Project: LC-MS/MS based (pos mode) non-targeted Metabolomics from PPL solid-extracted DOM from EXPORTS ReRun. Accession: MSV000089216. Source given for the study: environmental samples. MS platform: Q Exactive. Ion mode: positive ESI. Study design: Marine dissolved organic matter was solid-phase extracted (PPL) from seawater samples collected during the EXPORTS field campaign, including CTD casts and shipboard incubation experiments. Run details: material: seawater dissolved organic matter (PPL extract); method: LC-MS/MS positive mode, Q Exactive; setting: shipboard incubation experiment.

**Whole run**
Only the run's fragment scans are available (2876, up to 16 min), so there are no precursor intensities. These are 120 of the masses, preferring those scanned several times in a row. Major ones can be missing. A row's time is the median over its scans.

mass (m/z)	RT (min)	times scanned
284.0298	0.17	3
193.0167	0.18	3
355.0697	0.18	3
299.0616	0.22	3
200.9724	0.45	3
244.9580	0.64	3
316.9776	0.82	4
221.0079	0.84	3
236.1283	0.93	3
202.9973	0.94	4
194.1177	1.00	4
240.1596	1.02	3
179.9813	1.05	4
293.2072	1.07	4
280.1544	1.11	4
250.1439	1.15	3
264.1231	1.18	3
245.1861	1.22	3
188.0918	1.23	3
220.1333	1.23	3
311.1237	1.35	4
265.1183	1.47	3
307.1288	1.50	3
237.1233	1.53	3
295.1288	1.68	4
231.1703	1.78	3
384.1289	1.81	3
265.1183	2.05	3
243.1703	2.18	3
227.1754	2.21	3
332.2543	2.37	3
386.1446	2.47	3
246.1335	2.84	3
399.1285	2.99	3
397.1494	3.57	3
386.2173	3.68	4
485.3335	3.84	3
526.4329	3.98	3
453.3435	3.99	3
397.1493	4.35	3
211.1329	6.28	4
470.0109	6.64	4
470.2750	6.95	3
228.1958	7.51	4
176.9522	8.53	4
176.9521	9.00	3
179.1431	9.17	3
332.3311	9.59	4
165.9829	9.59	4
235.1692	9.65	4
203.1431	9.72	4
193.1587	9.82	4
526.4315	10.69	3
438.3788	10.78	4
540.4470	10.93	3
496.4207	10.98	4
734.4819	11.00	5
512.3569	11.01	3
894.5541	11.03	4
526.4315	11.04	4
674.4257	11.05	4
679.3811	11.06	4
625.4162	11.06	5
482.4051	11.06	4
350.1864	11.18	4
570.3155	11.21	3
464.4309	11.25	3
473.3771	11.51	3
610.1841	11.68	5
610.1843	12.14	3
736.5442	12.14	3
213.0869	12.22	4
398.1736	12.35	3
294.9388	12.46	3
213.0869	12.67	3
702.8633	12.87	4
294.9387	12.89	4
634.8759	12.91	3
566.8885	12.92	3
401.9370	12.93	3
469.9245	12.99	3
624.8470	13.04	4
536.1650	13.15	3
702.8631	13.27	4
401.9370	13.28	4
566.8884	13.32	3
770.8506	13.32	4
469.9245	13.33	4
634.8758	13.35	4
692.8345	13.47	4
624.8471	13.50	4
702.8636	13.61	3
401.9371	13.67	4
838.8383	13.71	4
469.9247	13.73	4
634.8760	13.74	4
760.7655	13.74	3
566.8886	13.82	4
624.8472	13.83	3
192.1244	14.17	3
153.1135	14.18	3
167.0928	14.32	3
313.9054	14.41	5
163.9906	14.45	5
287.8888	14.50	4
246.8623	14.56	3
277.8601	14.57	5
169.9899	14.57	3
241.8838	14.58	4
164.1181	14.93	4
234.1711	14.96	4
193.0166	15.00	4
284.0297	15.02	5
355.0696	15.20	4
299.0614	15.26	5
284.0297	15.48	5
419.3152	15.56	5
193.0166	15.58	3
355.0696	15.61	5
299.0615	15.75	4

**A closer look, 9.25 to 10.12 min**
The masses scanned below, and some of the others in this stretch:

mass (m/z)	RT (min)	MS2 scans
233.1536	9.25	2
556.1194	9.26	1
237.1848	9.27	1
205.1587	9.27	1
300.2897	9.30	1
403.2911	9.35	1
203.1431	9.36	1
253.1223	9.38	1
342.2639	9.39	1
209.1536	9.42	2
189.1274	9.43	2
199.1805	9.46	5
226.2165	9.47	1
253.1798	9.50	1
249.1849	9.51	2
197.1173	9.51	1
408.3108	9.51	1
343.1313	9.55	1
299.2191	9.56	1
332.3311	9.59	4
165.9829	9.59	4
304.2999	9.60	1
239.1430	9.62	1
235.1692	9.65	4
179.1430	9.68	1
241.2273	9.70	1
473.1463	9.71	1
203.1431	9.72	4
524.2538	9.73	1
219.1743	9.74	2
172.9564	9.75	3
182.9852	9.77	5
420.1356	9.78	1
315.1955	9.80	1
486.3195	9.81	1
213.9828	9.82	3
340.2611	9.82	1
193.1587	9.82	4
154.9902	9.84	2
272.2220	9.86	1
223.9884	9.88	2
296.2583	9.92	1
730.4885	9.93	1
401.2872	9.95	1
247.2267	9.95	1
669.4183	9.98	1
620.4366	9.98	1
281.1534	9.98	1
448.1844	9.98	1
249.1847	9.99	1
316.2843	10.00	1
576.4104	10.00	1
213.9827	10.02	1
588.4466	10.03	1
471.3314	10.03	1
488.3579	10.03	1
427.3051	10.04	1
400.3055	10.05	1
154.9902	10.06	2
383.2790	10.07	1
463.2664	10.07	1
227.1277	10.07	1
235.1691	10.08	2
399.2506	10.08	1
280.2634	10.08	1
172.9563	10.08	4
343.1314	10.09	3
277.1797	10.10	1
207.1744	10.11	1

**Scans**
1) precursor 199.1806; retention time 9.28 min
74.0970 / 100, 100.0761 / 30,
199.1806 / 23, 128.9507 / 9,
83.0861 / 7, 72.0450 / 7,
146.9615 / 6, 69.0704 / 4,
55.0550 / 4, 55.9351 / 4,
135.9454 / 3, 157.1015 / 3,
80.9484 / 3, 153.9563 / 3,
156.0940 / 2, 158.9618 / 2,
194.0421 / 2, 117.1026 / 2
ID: Ion C11H23N2O+, likely [M+H]+ of C11H22N2O; structure open.
Chance of each structure for C11H22N2O [M+H]+: 3-cyclohexyl-1,1-diethylurea, CCN(CC)C(=O)NC1CCCCC1, p=0.45 | something else, p=0.55
Fragment ions: m/z 69.0704 C5H9+ | m/z 72.0450 C3H6NO+ | m/z 74.0970 C4H12N+ | m/z 83.0861 C6H11+ | m/z 100.0761 C5H10NO+ | m/z 199.1806 precursor

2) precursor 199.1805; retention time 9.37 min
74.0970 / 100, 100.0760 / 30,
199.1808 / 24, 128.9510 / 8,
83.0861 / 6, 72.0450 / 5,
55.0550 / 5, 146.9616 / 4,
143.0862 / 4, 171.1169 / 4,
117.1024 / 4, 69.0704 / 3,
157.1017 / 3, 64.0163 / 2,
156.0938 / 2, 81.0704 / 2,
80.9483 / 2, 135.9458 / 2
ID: Ion C11H23N2O+, likely [M+H]+ of C11H22N2O; structure open.
Chance of each structure for C11H22N2O [M+H]+: 3-cyclohexyl-1,1-diethylurea, CCN(CC)C(=O)NC1CCCCC1, p=0.20 | something else, p=0.80
Fragment ions: m/z 55.0550 C4H7+ | m/z 72.0450 C3H6NO+ | m/z 74.0970 C4H12N+ | m/z 83.0861 C6H11+ | m/z 100.0760 C5H10NO+ | m/z 199.1808 precursor

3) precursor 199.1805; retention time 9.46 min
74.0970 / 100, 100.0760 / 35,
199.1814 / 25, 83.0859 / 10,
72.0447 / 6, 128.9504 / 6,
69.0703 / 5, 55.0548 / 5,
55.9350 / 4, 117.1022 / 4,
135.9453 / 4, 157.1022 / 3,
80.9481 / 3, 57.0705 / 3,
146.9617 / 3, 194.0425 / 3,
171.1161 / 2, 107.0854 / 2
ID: Ion C11H23N2O+, likely [M+H]+ of C11H22N2O; structure open. Class: Organic carbonic acids and derivatives.
Chance of each structure for C11H22N2O [M+H]+: 3-cyclohexyl-1,1-diethylurea, CCN(CC)C(=O)NC1CCCCC1, p=0.20 | something else, p=0.80
Fragment ions: m/z 55.0548 C4H7+ | m/z 69.0703 C5H9+ | m/z 72.0447 C3H6NO+ | m/z 74.0970 C4H12N+ | m/z 83.0859 C6H11+ | m/z 100.0760 C5H10NO+ | m/z 199.1814 precursor

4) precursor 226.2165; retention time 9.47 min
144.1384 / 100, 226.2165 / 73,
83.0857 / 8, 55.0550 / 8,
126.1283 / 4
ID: Ion C14H28NO+, likely [M+H]+ of C14H27NO; structure open.
Chance of each structure for C14H27NO [M+H]+: N-cyclohexyloctanamide, CCCCCCCC(=O)NC1CCCCC1, p=0.10 | something else, p=0.90
Fragment ions: m/z 55.0550 C4H7+ | m/z 83.0857 C6H11+ | m/z 144.1384 C8H18NO+ | m/z 226.2165 precursor

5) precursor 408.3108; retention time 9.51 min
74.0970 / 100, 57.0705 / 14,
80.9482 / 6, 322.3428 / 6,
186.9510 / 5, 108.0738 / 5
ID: Composition C24H42NO4+; not identified further.
Fragment ions: m/z 57.0705 C4H9+ | m/z 74.0970 C4H12N+

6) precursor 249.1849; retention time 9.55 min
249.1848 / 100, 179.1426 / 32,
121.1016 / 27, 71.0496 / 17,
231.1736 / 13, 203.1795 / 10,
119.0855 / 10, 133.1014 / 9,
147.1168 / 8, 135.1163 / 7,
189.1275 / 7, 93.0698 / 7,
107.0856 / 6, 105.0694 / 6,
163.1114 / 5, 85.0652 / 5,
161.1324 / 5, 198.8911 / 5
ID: Ion C16H25O2+, likely [M+H]+ of C16H24O2; structure open.
Fragment ions: m/z 71.0496 C4H7O+ | m/z 85.0652 C5H9O+ | m/z 93.0698 C7H9+ | m/z 105.0694 C8H9+ | m/z 107.0856 C8H11+ | m/z 119.0855 C9H11+ | m/z 121.1016 C9H13+ | m/z 133.1014 C10H13+ | m/z 135.1163 C10H15+ | m/z 147.1168 C11H15+ | m/z 161.1324 C12H17+ | m/z 163.1114 C11H15O+ | m/z 179.1426 C12H19O+ | m/z 189.1275 C13H17O+ | m/z 203.1795 C15H23+ | m/z 249.1848 precursor

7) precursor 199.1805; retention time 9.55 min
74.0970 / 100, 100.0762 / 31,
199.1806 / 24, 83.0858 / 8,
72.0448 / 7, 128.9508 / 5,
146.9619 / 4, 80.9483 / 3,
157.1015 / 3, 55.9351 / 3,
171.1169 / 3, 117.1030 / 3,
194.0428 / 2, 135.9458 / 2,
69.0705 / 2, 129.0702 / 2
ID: Ion C11H23N2O+, likely [M+H]+ of C11H22N2O; structure open.
Chance of each structure for C11H22N2O [M+H]+: 3-cyclohexyl-1,1-diethylurea, CCN(CC)C(=O)NC1CCCCC1, p=0.20 | something else, p=0.80
Fragment ions: m/z 72.0448 C3H6NO+ | m/z 74.0970 C4H12N+ | m/z 83.0858 C6H11+ | m/z 100.0762 C5H10NO+ | m/z 199.1806 precursor

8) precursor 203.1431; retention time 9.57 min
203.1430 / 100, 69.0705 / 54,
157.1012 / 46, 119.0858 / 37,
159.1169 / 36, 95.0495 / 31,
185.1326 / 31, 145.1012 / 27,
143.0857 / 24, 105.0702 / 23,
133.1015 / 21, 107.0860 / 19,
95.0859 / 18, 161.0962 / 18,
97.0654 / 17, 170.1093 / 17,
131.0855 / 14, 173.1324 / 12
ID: Composition C14H19O+; not identified further.
Fragment ions: m/z 69.0705 C5H9+ | m/z 95.0495 C6H7O+ | m/z 95.0859 C7H11+ | m/z 97.0654 C6H9O+ | m/z 105.0702 C8H9+ | m/z 107.0860 C8H11+ | m/z 119.0858 C9H11+ | m/z 131.0855 C10H11+ | m/z 133.1015 C10H13+ | m/z 143.0857 C11H11+ | m/z 145.1012 C11H13+ | m/z 157.1012 C12H13+ | m/z 159.1169 C12H15+ | m/z 161.0962 C11H13O+ | m/z 170.1093 C13H14+• | m/z 173.1324 C13H17+ | m/z 185.1326 C14H17+ | m/z 203.1430 precursor

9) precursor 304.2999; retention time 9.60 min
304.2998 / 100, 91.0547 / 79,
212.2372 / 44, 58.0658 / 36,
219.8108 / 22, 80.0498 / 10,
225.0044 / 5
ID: [M]+ of C21H38N: Benzododecinium, CCCCCCCCCCCC[N+](C)(C)Cc1ccccc1, or an isomer much like it. Class: Benzene and substituted derivatives.
Fragment ions: m/z 58.0658 C3H8N+ | m/z 80.0498 C5H6N+ | m/z 91.0547 C7H7+ | m/z 212.2372 C14H30N+ | m/z 304.2998 precursor

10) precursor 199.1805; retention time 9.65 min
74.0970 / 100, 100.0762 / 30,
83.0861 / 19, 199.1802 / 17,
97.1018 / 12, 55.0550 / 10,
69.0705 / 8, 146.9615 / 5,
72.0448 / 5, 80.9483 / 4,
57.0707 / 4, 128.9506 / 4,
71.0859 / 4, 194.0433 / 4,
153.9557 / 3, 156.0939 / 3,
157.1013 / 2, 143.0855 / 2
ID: Ion C11H23N2O+, likely [M+H]+ of C11H22N2O; structure open. Class: Organic carbonic acids and derivatives.
Chance of each structure for C11H22N2O [M+H]+: 3-cyclohexyl-1,1-diethylurea, CCN(CC)C(=O)NC1CCCCC1, p=0.20 | something else, p=0.80
Fragment ions: m/z 55.0550 C4H7+ | m/z 57.0707 C4H9+ | m/z 69.0705 C5H9+ | m/z 72.0448 C3H6NO+ | m/z 74.0970 C4H12N+ | m/z 83.0861 C6H11+ | m/z 97.1018 C7H13+ | m/z 100.0762 C5H10NO+ | m/z 199.1802 precursor

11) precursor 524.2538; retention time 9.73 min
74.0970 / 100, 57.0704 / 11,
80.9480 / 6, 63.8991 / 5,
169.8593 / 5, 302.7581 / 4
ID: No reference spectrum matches. Formula candidates: C32H34N3O4+ 0.12. Fragments with one fitting formula: 74.0970 C4H12N+, 57.0704 C4H9+.

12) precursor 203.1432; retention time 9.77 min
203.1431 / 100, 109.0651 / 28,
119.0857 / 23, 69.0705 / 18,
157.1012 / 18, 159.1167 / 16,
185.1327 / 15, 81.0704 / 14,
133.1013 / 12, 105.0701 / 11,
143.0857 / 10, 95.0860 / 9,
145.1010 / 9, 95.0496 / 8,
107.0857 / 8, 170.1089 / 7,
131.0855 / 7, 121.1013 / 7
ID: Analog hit: Dihydrojasmonic Acid | CCCCCC1C(=O)CCC1CC(=O)O | [M+H-2H2O]+ | delta +26.0157 | +C2H2. 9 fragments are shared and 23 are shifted. Ion formula C14H19O+. Most simply C2H2 more (two carbons and a double bond), position undetermined. The link is tentative.
Fragment ions: m/z 69.0705 C5H9+ | m/z 81.0704 C6H9+ | m/z 95.0496 C6H7O+ | m/z 95.0860 C7H11+ | m/z 105.0701 C8H9+ | m/z 107.0857 C8H11+ | m/z 109.0651 C7H9O+ | m/z 119.0857 C9H11+ | m/z 121.1013 C9H13+ | m/z 131.0855 C10H11+ | m/z 133.1013 C10H13+ | m/z 143.0857 C11H11+ | m/z 145.1010 C11H13+ | m/z 157.1012 C12H13+ | m/z 159.1167 C12H15+ | m/z 170.1089 C13H14+• | m/z 185.1327 C14H17+ | m/z 203.1431 precursor

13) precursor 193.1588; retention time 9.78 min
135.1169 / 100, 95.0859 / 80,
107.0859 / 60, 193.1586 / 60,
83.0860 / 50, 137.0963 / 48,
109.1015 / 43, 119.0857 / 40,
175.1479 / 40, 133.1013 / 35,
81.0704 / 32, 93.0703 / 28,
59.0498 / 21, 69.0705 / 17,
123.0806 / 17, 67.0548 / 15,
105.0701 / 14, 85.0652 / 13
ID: Ion C13H21O+, likely [M+H]+ of C13H20O; structure open.
Chance of each structure for C13H20O [M+H]+: beta-ionone, CC(=O)C=CC1=C(C)CCCC1(C)C, p=0.29 | 2-methyl-3-(2,6,6-trimethylcyclohex-2-en-1-yl)prop-2-enal, CC(C=O)=CC1C(C)=CCCC1(C)C, p=0.04 | 3a,6-dimethyl-6a-propan-2-yl-3,4-dihydro-1H-pentalen-2-one, CC1=CCC2(C)CC(=O)CC12C(C)C, p=0.04 | CC(C)=C1CCC2(C)CC(=O)CC12C, p=0.03 | something else, p=0.60
Fragment ions: m/z 59.0498 C3H7O+ | m/z 67.0548 C5H7+ | m/z 69.0705 C5H9+ | m/z 81.0704 C6H9+ | m/z 83.0860 C6H11+ | m/z 85.0652 C5H9O+ | m/z 93.0703 C7H9+ | m/z 95.0859 C7H11+ | m/z 105.0701 C8H9+ | m/z 107.0859 C8H11+ | m/z 109.1015 C8H13+ | m/z 119.0857 C9H11+ | m/z 123.0806 C8H11O+ | m/z 133.1013 C10H13+ | m/z 135.1169 C10H15+ | m/z 137.0963 C9H13O+ | m/z 175.1479 C13H19+ | m/z 193.1586 precursor

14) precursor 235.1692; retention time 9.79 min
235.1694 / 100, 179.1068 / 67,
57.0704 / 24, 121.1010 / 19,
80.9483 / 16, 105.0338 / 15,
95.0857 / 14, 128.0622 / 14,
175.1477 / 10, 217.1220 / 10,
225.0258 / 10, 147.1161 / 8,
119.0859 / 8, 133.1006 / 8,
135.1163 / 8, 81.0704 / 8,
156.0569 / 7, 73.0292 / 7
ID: Ion C15H23O2+, likely [M+H]+ of C15H22O2; structure open.
Chance of each structure for C15H22O2 [M+H]+: 3,5-Ditert-butyl-4-hydroxybenzaldehyde, CC(C)(C)c1cc(C=O)cc(C(C)(C)C)c1O, p=0.13 | 3,5-Di-tert-butylbenzoic acid, CC(C)(C)c1cc(C(=O)O)cc(C(C)(C)C)c1, p=0.04 | 3,5-Di-tert-butylsalicylaldehyde, CC(C)(C)c1cc(C=O)c(O)c(C(C)(C)C)c1, p=0.04 | something else, p=0.79
Fragment ions: m/z 57.0704 C4H9+ | m/z 73.0292 C3H5O2+ | m/z 81.0704 C6H9+ | m/z 95.0857 C7H11+ | m/z 105.0338 C7H5O+ | m/z 119.0859 C9H11+ | m/z 121.1010 C9H13+ | m/z 128.0622 C10H8+• | m/z 133.1006 C10H13+ | m/z 135.1163 C10H15+ | m/z 175.1477 C13H19+ | m/z 179.1068 C11H15O2+ | m/z 235.1694 precursor

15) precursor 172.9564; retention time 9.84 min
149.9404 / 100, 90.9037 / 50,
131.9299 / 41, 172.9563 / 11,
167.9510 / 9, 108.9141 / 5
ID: Likely inorganic or metal-containing ion.

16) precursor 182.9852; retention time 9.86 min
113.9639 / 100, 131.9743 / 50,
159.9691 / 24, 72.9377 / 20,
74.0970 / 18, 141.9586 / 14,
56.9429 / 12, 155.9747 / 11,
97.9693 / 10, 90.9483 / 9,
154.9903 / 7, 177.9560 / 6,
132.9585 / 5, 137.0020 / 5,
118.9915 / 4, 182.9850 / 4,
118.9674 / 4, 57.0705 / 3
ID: Likely inorganic or metal-containing ion.

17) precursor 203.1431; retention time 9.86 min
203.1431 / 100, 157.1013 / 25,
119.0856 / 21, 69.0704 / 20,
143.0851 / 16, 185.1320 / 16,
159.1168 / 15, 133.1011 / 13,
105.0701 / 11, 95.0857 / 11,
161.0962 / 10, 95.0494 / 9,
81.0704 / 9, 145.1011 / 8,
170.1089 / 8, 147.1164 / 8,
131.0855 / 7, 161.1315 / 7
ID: Composition C14H19O+; not identified further.
Fragment ions: m/z 69.0704 C5H9+ | m/z 81.0704 C6H9+ | m/z 95.0494 C6H7O+ | m/z 95.0857 C7H11+ | m/z 105.0701 C8H9+ | m/z 119.0856 C9H11+ | m/z 131.0855 C10H11+ | m/z 133.1011 C10H13+ | m/z 143.0851 C11H11+ | m/z 145.1011 C11H13+ | m/z 147.1164 C11H15+ | m/z 157.1013 C12H13+ | m/z 159.1168 C12H15+ | m/z 161.0962 C11H13O+ | m/z 170.1089 C13H14+• | m/z 185.1320 C14H17+ | m/z 203.1431 precursor

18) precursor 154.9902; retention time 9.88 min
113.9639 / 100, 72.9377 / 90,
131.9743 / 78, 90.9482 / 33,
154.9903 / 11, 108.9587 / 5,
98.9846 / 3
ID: Likely inorganic or metal-containing ion.

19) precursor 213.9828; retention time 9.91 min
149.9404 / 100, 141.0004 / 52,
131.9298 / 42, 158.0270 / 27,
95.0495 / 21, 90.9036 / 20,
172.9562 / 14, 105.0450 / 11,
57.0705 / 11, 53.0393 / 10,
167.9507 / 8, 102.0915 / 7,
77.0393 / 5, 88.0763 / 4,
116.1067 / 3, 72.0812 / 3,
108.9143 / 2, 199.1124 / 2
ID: Likely inorganic or metal-containing ion. A better scan would help confirm this.

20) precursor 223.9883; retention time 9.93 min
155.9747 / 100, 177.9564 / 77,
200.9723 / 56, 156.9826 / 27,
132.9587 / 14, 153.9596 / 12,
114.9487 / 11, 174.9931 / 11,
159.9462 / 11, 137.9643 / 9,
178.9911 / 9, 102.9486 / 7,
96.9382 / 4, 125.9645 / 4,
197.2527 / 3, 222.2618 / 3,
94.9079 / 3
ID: Likely inorganic or metal-containing ion.

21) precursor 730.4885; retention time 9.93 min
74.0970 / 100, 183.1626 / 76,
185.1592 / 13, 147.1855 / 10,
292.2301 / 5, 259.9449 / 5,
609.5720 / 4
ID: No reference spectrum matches. Formula candidates: C42H68NO9+ 0.32. Fragments with one fitting formula: 74.0970 C4H12N+.

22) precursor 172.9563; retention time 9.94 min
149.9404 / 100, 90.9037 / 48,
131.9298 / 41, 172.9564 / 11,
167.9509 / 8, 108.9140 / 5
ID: Likely inorganic or metal-containing ion.

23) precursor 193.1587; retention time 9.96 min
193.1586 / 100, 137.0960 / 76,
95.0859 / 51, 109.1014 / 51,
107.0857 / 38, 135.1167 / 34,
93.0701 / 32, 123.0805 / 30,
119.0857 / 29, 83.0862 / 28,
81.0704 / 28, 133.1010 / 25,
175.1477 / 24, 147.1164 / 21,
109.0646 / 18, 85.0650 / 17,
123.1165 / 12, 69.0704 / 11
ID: Ion C13H21O+, likely [M+H]+ of C13H20O; structure open.
Chance of each structure for C13H20O [M+H]+: beta-ionone, CC(=O)C=CC1=C(C)CCCC1(C)C, p=0.29 | 2-methyl-3-(2,6,6-trimethylcyclohex-2-en-1-yl)prop-2-enal, CC(C=O)=CC1C(C)=CCCC1(C)C, p=0.04 | 3a,6-dimethyl-6a-propan-2-yl-3,4-dihydro-1H-pentalen-2-one, CC1=CCC2(C)CC(=O)CC12C(C)C, p=0.04 | CC(C)=C1CCC2(C)CC(=O)CC12C, p=0.03 | something else, p=0.60
Fragment ions: m/z 69.0704 C5H9+ | m/z 81.0704 C6H9+ | m/z 83.0862 C6H11+ | m/z 85.0650 C5H9O+ | m/z 93.0701 C7H9+ | m/z 95.0859 C7H11+ | m/z 107.0857 C8H11+ | m/z 109.0646 C7H9O+ | m/z 109.1014 C8H13+ | m/z 119.0857 C9H11+ | m/z 123.0805 C8H11O+ | m/z 123.1165 C9H15+ | m/z 133.1010 C10H13+ | m/z 135.1167 C10H15+ | m/z 137.0960 C9H13O+ | m/z 147.1164 C11H15+ | m/z 175.1477 C13H19+ | m/z 193.1586 precursor

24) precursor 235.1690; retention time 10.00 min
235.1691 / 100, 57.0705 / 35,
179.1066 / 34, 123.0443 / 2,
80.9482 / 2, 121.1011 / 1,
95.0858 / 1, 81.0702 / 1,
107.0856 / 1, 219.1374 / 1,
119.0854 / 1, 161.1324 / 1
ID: Likely 3,5-Ditert-butyl-4-hydroxybenzaldehyde, CC(C)(C)c1cc(C=O)cc(C(C)(C)C)c1O (C15H22O2, [M+H]+).
Chance of each structure for C15H22O2 [M+H]+: 3,5-Ditert-butyl-4-hydroxybenzaldehyde, CC(C)(C)c1cc(C=O)cc(C(C)(C)C)c1O, p=0.88 | 3,5-Di-tert-butylsalicylaldehyde, CC(C)(C)c1cc(C=O)c(O)c(C(C)(C)C)c1, p=0.06 | something else, p=0.06
Fragment ions: m/z 57.0705 C4H9+ from *C(C)(C)C | m/z 123.0443 C7H7O2+ | m/z 179.1066 C11H15O2+ from *c1cc(C=O)cc(C(C)(C)C)c1O | m/z 235.1691 precursor

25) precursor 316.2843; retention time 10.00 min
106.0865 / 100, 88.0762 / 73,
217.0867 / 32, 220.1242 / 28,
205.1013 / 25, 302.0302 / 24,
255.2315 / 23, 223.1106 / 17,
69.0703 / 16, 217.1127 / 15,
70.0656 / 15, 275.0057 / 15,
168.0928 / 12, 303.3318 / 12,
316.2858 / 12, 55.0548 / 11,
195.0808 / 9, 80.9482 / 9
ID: Ion C18H38NO3+, likely [M+H]+ of C18H37NO3; structure open.
Fragment ions: m/z 55.0548 C4H7+ | m/z 69.0703 C5H9+ | m/z 70.0656 C4H8N+ | m/z 88.0762 C4H10NO+ | m/z 106.0865 C4H12NO2+ | m/z 316.2858 precursor

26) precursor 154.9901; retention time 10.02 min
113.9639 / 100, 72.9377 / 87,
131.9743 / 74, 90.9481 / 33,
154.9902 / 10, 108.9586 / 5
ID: Likely inorganic or metal-containing ion.

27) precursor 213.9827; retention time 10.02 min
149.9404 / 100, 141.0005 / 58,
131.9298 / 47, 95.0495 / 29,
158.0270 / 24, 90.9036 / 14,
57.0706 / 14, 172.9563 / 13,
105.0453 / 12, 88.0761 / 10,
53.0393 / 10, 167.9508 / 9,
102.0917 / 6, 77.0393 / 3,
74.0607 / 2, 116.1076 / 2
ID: Likely inorganic or metal-containing ion. A better scan would help confirm this.

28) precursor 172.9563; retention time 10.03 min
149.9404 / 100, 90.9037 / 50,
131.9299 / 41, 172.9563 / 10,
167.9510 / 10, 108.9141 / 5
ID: Likely inorganic or metal-containing ion.

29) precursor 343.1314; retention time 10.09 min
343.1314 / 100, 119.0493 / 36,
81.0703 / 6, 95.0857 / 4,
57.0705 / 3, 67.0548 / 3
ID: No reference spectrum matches. Formula candidates: C16H24O6P+ 0.08. Fragments with one fitting formula: 95.0857 C7H11+, 81.0703 C6H9+, 67.0548 C5H7+, 57.0705 C4H9+.

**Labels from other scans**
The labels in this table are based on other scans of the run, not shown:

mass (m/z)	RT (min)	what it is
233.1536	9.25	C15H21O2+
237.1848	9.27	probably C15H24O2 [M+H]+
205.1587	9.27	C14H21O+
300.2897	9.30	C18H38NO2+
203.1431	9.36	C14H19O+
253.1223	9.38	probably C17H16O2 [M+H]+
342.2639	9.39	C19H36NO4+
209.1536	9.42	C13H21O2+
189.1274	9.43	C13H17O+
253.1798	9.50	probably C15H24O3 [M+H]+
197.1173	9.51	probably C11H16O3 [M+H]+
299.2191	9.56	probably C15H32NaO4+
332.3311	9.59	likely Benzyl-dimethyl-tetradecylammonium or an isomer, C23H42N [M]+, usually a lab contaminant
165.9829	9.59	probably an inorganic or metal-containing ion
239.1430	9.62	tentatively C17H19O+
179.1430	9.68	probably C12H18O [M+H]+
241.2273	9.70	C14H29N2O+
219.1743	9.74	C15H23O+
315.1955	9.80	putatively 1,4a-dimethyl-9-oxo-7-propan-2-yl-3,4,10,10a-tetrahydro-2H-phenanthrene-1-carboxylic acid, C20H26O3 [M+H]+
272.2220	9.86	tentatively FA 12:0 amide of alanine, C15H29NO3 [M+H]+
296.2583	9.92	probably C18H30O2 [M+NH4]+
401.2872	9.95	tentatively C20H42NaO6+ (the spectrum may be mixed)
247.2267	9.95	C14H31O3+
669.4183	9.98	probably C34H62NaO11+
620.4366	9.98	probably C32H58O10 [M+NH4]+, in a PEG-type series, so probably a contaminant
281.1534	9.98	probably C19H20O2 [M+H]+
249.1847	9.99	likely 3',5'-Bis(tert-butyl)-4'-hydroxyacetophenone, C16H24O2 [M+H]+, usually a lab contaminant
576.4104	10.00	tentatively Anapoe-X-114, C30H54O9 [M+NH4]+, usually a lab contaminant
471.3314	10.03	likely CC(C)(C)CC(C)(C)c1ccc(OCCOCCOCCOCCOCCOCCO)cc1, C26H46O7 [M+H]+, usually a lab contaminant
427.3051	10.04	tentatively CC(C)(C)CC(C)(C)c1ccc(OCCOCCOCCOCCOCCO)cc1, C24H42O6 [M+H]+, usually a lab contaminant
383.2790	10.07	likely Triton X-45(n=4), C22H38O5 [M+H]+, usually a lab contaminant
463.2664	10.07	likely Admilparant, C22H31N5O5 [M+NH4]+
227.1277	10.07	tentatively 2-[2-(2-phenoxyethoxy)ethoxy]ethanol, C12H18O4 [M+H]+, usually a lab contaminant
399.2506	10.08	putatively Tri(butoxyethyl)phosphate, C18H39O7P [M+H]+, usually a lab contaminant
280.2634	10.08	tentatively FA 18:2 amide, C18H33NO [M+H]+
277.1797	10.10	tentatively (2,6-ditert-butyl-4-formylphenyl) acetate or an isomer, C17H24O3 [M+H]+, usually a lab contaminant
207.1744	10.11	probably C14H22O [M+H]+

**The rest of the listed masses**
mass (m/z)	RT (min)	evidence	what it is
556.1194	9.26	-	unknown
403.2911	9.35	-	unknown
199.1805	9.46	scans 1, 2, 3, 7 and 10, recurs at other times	probably C11H22N2O [M+H]+ (perhaps background, or a peak's tail)
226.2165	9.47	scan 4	probably C14H27NO [M+H]+
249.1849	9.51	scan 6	probably C16H24O2 [M+H]+
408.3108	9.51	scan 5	C24H42NO4+
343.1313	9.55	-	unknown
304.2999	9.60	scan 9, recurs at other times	Benzododecinium or an isomer, C21H38N [M]+, usually a lab contaminant (perhaps background, or a peak's tail)
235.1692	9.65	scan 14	probably C15H22O2 [M+H]+
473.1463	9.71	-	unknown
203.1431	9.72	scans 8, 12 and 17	C14H19O+
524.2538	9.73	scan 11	unknown
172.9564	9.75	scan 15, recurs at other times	probably an inorganic or metal-containing ion (perhaps background, or a peak's tail)
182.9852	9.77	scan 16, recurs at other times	probably an inorganic or metal-containing ion (perhaps background, or a peak's tail)
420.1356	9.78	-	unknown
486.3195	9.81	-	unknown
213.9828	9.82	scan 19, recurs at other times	probably an inorganic or metal-containing ion (perhaps background, or a peak's tail)
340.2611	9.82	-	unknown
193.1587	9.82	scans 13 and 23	probably C13H20O [M+H]+
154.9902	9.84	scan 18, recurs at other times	probably an inorganic or metal-containing ion (perhaps background, or a peak's tail)
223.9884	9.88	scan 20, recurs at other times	probably an inorganic or metal-containing ion (perhaps background, or a peak's tail)
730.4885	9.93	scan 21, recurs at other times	unknown (perhaps background, or a peak's tail)
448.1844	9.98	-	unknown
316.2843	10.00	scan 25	probably C18H37NO3 [M+H]+
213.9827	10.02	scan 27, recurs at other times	probably an inorganic or metal-containing ion (perhaps background, or a peak's tail)
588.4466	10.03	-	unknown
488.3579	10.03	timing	probably [M+NH4]+ of the molecule that gives 471.3314 (C26H46O7), usually a lab contaminant
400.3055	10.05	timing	probably [M+NH4]+ of the molecule that gives 383.2790 (likely Triton X-45(n=4)), usually a lab contaminant
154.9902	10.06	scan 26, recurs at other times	probably an inorganic or metal-containing ion (perhaps background, or a peak's tail)
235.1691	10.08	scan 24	likely 3,5-Ditert-butyl-4-hydroxybenzaldehyde, C15H22O2 [M+H]+, usually a lab contaminant
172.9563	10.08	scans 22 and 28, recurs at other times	probably an inorganic or metal-containing ion (perhaps background, or a peak's tail)
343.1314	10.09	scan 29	unknown

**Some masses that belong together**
- At 10.03 min, 2 masses probably come from one molecule, likely CC(C)(C)CC(C)(C)c1ccc(OCCOCCOCCOCCOCCOCCO)cc1 (C26H46O7), usually a lab contaminant: 471.3314 [M+H]+ and 488.3579 [M+NH4]+.
- At 10.07 min, 2 masses probably come from one molecule, likely Triton X-45(n=4) (C22H38O5), usually a lab contaminant: 383.2790 [M+H]+ and 400.3055 [M+NH4]+.